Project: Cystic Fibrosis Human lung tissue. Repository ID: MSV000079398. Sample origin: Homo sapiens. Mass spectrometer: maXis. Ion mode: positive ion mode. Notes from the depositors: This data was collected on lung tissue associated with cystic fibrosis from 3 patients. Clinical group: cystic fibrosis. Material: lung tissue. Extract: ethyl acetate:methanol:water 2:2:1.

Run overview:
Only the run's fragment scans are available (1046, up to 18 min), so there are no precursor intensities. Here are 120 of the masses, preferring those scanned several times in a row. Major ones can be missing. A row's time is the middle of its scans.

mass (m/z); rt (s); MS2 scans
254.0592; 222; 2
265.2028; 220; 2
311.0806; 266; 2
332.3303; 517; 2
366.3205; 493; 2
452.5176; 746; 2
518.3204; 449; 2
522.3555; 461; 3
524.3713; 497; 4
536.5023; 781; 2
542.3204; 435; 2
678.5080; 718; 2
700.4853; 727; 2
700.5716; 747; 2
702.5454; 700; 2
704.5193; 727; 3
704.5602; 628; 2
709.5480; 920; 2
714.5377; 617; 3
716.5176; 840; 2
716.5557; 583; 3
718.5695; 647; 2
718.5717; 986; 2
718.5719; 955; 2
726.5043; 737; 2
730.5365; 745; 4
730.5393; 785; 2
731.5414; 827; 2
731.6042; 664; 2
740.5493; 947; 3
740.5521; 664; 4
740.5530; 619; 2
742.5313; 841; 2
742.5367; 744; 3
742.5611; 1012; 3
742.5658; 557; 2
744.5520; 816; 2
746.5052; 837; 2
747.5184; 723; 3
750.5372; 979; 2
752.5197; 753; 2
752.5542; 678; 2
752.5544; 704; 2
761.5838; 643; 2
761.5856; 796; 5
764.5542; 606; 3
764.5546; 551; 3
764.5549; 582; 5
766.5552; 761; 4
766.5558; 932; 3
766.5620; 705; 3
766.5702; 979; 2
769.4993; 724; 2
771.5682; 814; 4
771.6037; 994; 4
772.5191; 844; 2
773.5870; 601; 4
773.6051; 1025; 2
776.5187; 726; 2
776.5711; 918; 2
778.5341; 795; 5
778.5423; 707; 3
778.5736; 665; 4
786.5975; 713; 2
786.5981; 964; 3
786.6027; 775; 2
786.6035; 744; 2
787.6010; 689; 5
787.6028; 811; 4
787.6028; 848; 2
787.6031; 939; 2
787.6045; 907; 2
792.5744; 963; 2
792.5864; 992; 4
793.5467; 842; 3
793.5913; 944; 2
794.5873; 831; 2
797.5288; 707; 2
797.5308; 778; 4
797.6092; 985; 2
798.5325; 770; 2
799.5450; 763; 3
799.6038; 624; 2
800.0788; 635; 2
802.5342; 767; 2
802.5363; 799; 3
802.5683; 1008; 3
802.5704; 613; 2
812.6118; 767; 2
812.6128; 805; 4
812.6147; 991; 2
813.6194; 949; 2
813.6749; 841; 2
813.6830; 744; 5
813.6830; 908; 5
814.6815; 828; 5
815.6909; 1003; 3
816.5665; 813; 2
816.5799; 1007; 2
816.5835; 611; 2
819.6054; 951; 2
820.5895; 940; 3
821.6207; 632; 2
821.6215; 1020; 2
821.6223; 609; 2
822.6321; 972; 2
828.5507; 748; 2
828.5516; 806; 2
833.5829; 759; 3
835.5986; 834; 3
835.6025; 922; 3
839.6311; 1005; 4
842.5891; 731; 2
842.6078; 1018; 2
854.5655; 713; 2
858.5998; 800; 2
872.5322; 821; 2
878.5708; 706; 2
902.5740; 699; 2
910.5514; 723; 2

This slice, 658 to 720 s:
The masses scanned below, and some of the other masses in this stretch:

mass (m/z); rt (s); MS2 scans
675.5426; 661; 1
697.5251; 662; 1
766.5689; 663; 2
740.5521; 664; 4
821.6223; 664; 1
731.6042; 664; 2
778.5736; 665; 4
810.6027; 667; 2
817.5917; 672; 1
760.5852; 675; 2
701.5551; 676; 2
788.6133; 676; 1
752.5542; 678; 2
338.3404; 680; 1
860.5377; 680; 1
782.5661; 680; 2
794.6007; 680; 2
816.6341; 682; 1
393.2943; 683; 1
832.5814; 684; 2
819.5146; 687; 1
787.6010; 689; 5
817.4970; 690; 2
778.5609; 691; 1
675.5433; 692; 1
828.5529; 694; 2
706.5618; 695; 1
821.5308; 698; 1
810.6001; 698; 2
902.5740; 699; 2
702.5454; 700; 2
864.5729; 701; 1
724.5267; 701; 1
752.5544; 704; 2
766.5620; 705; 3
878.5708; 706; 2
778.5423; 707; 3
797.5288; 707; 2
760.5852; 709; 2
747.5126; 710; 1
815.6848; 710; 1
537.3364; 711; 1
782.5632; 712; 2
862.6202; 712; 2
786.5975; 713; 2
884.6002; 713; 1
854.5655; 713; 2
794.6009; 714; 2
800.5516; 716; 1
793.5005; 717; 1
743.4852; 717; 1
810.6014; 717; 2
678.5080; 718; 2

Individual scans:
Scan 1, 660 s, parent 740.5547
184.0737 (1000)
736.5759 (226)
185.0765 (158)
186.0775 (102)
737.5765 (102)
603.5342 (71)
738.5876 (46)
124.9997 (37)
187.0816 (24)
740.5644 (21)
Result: Lipid: PC O-34:4 (C42H78NO7P, [M+H]+).
Fragment ions: 603.5342 C39H71O4+; 740.5644 precursor

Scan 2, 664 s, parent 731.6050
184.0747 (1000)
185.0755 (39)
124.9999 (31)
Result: The ion is C41H84N2O6P+. Confidence 1.00. Likely class: Sphingolipids.

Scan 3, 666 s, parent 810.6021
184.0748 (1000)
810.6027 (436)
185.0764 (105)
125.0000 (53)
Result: Ion C46H85NO8P+, likely [M+H]+ of C46H84NO8P; structure open. Confidence 0.97. Likely class: Glycerophospholipids.

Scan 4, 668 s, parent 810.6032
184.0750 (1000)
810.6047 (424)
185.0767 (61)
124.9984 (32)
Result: Ion C46H85NO8P+, likely [M+H]+ of C46H84NO8P; structure open. Confidence 0.97. Likely class: Glycerophospholipids.

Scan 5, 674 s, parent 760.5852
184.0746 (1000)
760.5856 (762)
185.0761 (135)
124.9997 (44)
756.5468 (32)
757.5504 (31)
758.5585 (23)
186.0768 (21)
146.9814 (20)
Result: Ion C42H83NO8P+, likely [M+H]+ of C42H82NO8P; structure open. Confidence 0.98. Likely class: Glycerophospholipids.

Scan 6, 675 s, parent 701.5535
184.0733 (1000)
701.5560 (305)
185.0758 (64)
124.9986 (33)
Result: Lipid SM 34:2;O2 (C39H77N2O6P, [M+H]+); chains and positions are not fixed. Confidence 0.99.

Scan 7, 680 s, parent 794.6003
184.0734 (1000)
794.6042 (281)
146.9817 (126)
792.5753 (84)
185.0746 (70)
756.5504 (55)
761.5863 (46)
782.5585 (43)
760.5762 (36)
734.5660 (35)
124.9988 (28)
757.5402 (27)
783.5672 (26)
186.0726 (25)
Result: Lipid PC O-38:5 (C46H84NO7P, [M+H]+); chains and positions are not fixed. Confidence 0.91.

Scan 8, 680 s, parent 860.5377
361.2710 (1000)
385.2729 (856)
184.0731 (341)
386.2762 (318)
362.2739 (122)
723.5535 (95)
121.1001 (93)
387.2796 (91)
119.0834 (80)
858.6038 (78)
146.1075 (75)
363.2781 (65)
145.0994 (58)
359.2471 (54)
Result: The ion is C48H79NO10P+. Confidence 0.92. Likely class: Glycerophospholipids.
Fragment ions: 121.1001 C9H13+; 145.0994 C11H13+; 361.2710 C23H37O3+; 723.5535 C46H75O6+

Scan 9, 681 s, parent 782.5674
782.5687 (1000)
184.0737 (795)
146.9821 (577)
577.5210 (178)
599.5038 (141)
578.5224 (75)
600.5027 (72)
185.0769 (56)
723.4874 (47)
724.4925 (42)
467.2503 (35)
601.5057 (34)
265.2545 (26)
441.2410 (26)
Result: The ion is C42H82NNaO8P+. Confidence 0.97. Likely class: Glycerophospholipids.
Fragment ions: 467.2503 C23H41NaO6P+; 723.4874 C39H73NaO8P+ (loss of C3H9N); 724.4925 C38H72NNaO8P+ (loss of C4H10)

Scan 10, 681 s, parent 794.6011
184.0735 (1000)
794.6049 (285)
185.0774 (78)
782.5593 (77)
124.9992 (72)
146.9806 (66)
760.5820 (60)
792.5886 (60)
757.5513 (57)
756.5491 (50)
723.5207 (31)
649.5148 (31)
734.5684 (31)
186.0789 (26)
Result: Ion C46H85NO7P+, likely [M+H]+ of C46H84NO7P; structure open. Confidence 1.00. Likely class: Glycerophospholipids.

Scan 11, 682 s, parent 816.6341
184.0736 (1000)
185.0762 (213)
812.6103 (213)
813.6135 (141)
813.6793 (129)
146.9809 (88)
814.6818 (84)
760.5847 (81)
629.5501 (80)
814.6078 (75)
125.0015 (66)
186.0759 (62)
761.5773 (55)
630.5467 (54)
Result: Tentative composition C45H88N2O8P+.

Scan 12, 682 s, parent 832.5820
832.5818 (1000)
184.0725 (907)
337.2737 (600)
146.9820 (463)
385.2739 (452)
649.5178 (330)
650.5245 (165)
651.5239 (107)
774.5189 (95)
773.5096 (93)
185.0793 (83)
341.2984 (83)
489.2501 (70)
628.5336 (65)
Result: Ion C48H83NO8P+, likely [M+H]+ of C48H82NO8P; structure open. Confidence 0.93. Likely class: Glycerophospholipids.
Fragment ions: 337.2737 C21H37O3+; 773.5096 C45H74O8P+ (loss of C3H9N); 832.5818 precursor

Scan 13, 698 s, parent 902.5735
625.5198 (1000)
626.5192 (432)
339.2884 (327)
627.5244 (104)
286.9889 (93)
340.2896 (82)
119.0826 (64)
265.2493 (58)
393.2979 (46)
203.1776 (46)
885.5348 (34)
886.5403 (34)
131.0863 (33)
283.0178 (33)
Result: PI 38:5, C47H81O13P, [M+NH4]+; phosphatidylinositol by its class-specific fragments.
Fragment ions: 203.1776 C15H23+; 339.2884 C21H39O3+; 393.2979 C24H41O4+

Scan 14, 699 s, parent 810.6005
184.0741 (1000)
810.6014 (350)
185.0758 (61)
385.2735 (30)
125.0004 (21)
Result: phosphatidylcholine; PC 38:4; C46H84NO8P; [M+H]+.

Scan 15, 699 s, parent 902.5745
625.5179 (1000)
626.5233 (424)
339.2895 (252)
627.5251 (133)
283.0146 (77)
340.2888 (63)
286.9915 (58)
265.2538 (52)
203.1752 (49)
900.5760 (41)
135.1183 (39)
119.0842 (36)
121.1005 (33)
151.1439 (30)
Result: The ion is C47H85NO13P+. Confidence 0.97. Likely class: Glycerophospholipids.
Fragment ions: 265.2538 C18H33O+; 283.0146 C15H8O4P+; 339.2895 C21H39O3+

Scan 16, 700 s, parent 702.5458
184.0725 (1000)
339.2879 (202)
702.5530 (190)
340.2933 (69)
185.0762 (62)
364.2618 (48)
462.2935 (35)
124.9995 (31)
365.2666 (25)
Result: Precursor ion composition C39H77NO7P+; no structure assigned.
Fragment ions: 339.2879 C21H39O3+

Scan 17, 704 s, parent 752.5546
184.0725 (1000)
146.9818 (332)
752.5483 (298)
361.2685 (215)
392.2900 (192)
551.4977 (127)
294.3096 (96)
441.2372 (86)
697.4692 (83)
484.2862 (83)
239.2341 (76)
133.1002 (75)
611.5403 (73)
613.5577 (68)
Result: The ion is C43H79NO7P+. Confidence 0.93. Likely class: Glycerophospholipids.
Fragment ions: 133.1002 C10H13+; 392.2900 C20H43NO4P+; 441.2372 C23H38O6P+; 611.5403 C41H71O3+; 613.5577 C41H73O3+; 752.5483 precursor

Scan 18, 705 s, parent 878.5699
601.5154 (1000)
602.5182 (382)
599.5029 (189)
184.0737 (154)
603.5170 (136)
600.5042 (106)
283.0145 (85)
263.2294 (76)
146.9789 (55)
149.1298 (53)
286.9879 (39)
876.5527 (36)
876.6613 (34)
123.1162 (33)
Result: Ion C45H85NO13P+, likely [M+NH4]+ of C45H81O13P; structure open. Confidence 0.96. Likely class: Glycerophospholipids.
Fragment ions: 283.0145 C15H8O4P+; 599.5029 C39H67O4+; 601.5154 C39H69O4+

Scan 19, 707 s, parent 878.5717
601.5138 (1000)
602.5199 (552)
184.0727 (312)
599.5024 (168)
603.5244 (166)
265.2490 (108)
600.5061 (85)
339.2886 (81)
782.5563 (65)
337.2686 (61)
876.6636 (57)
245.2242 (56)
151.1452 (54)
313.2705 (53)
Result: phosphatidylinositol; PI 36:3; C45H81O13P; [M+NH4]+.
Fragment ions: 245.2242 C18H29+; 313.2705 C19H37O3+; 339.2886 C21H39O3+; 599.5024 C39H67O4+; 600.5061 C35H71NO4P+

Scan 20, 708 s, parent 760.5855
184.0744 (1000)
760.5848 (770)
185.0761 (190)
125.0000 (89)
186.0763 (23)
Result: [M+H]+ of PC 34:1, C42H82NO8P (rule-based lipid annotation).

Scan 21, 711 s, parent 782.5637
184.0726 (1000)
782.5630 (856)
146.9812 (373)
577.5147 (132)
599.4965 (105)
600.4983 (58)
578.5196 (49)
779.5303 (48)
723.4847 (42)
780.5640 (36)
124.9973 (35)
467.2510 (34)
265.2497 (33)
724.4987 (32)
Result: The ion is C42H82NNaO8P+. Confidence 0.97. Likely class: Glycerophospholipids.
Fragment ions: 600.4983 C36H67NNaO4+; 782.5630 precursor

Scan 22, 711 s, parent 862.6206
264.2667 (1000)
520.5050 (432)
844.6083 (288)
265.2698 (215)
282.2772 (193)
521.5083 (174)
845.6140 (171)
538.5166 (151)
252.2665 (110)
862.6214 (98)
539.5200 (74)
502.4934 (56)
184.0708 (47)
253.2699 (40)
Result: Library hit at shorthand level: Hex2Cer 18:1;O2/16:0 | C46H87NO13 | [M+H]+. Belongs to dihexosylceramide.
Fragment ions: 252.2665 C17H34N+; 264.2667 C18H34N+; 282.2772 C18H36NO+; 538.5166 C34H68NO3+

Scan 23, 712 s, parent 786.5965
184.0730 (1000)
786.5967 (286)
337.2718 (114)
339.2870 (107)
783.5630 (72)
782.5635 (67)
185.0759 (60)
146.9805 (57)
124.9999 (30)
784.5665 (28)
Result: The ion is C44H85NO8P+. Confidence 1.00. Likely class: Glycerophospholipids.
Fragment ions: 337.2718 C21H37O3+; 339.2870 C21H39O3+; 786.5967 precursor

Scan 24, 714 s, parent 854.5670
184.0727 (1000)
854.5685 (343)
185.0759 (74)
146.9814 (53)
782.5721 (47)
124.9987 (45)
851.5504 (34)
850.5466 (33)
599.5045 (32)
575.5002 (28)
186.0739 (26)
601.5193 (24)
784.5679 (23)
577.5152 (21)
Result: The ion is C48H82NNaO8P+. Confidence 0.97. Likely class: Glycerophospholipids. Another ion of the same compound would help confirm this.

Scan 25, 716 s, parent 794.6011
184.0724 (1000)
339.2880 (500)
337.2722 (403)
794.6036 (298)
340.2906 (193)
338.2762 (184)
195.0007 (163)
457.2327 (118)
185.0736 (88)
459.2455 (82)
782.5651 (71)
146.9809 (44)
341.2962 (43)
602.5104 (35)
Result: Ion C46H85NO7P+, likely [M+H]+ of C46H84NO7P; structure open. Confidence 0.92. Likely class: Glycerophospholipids.
Fragment ions: 337.2722 C21H37O3+; 339.2880 C21H39O3+; 457.2327 C23H38O7P+; 459.2455 C23H40O7P+; 794.6036 precursor

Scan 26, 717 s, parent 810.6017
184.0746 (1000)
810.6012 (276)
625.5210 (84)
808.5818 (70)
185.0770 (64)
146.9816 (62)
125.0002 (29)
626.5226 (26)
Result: Ion C46H85NO8P+, likely [M+H]+ of C46H84NO8P; structure open. Confidence 0.94. Likely class: Glycerophospholipids.

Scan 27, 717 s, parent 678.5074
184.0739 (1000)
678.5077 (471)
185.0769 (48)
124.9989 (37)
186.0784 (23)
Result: Ion C36H73NO8P+, likely [M+H]+ of C36H72NO8P; structure open. Confidence 1.00. Likely class: Glycerophospholipids.

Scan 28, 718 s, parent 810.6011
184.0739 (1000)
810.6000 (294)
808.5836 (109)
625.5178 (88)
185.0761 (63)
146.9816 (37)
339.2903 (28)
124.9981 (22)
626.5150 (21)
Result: Ion C46H85NO8P+, likely [M+H]+ of C46H84NO8P; structure open. Confidence 0.94. Likely class: Glycerophospholipids.

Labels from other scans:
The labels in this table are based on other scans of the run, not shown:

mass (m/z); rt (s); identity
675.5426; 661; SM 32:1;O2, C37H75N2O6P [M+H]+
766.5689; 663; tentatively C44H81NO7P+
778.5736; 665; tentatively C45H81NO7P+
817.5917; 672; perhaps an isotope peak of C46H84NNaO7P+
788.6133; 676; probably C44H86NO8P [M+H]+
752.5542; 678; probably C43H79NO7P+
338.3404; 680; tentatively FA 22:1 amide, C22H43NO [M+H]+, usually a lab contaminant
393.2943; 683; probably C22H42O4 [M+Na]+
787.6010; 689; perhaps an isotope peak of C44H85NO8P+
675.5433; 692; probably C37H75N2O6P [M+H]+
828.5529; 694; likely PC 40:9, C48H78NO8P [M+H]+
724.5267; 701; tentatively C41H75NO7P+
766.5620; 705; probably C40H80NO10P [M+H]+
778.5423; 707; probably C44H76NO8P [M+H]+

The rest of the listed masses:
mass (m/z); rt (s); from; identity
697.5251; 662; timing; probably [M+Na]+ of the molecule that gives 675.5426 (SM 32:1;O2)
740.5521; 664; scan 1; PC O-34:4, C42H78NO7P [M+H]+
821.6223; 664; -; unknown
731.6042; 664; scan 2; C41H84N2O6P+
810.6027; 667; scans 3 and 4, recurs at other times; probably C46H84NO8P [M+H]+ (perhaps background, or a peak's tail)
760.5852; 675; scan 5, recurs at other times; probably C42H82NO8P [M+H]+ (perhaps background, or a peak's tail)
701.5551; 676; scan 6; SM 34:2;O2, C39H77N2O6P [M+H]+
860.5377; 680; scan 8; C48H79NO10P+
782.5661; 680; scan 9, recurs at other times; C42H82NNaO8P+ (perhaps background, or a peak's tail)
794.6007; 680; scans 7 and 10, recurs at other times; PC O-38:5, C46H84NO7P [M+H]+ (perhaps background, or a peak's tail)
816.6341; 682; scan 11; perhaps an isotope peak of C45H88N2O8P+
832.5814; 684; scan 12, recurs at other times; probably C48H82NO8P [M+H]+ (perhaps background, or a peak's tail)
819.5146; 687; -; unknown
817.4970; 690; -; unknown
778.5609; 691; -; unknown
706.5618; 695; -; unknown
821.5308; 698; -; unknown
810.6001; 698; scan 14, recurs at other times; PC 38:4, C46H84NO8P [M+H]+ (perhaps background, or a peak's tail)
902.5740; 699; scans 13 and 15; PI 38:5, C47H81O13P [M+NH4]+
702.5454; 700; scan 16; C39H77NO7P+
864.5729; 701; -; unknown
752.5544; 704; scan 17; C43H79NO7P+
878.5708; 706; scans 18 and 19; PI 36:3, C45H81O13P [M+NH4]+
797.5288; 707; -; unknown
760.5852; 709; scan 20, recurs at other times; PC 34:1, C42H82NO8P [M+H]+ (perhaps background, or a peak's tail)
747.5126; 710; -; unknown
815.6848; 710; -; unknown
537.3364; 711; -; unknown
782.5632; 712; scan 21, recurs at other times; C42H82NNaO8P+ (perhaps background, or a peak's tail)
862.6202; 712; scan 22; putatively Hex2Cer 18:1;O2/16:0, C46H87NO13 [M+H]+
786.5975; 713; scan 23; C44H85NO8P+
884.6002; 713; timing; probably [M+Na]+ of the molecule that gives 862.6202 (putatively Hex2Cer 18:1;O2/16:0)
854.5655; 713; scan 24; probably C48H82NNaO8P+
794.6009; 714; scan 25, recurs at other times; probably C46H84NO7P [M+H]+ (perhaps background, or a peak's tail)
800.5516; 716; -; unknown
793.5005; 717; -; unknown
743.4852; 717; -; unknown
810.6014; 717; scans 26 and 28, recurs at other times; probably C46H84NO8P [M+H]+ (perhaps background, or a peak's tail)
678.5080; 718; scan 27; probably C36H72NO8P [M+H]+

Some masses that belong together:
- At 661 s, 2 masses probably come from one molecule, SM 32:1;O2 (C37H75N2O6P): 675.5426 [M+H]+ and 697.5251 [M+Na]+.
- At 712 s, 2 masses probably come from one molecule, putatively Hex2Cer 18:1;O2/16:0 (C46H87NO13): 862.6202 [M+H]+ and 884.6002 [M+Na]+.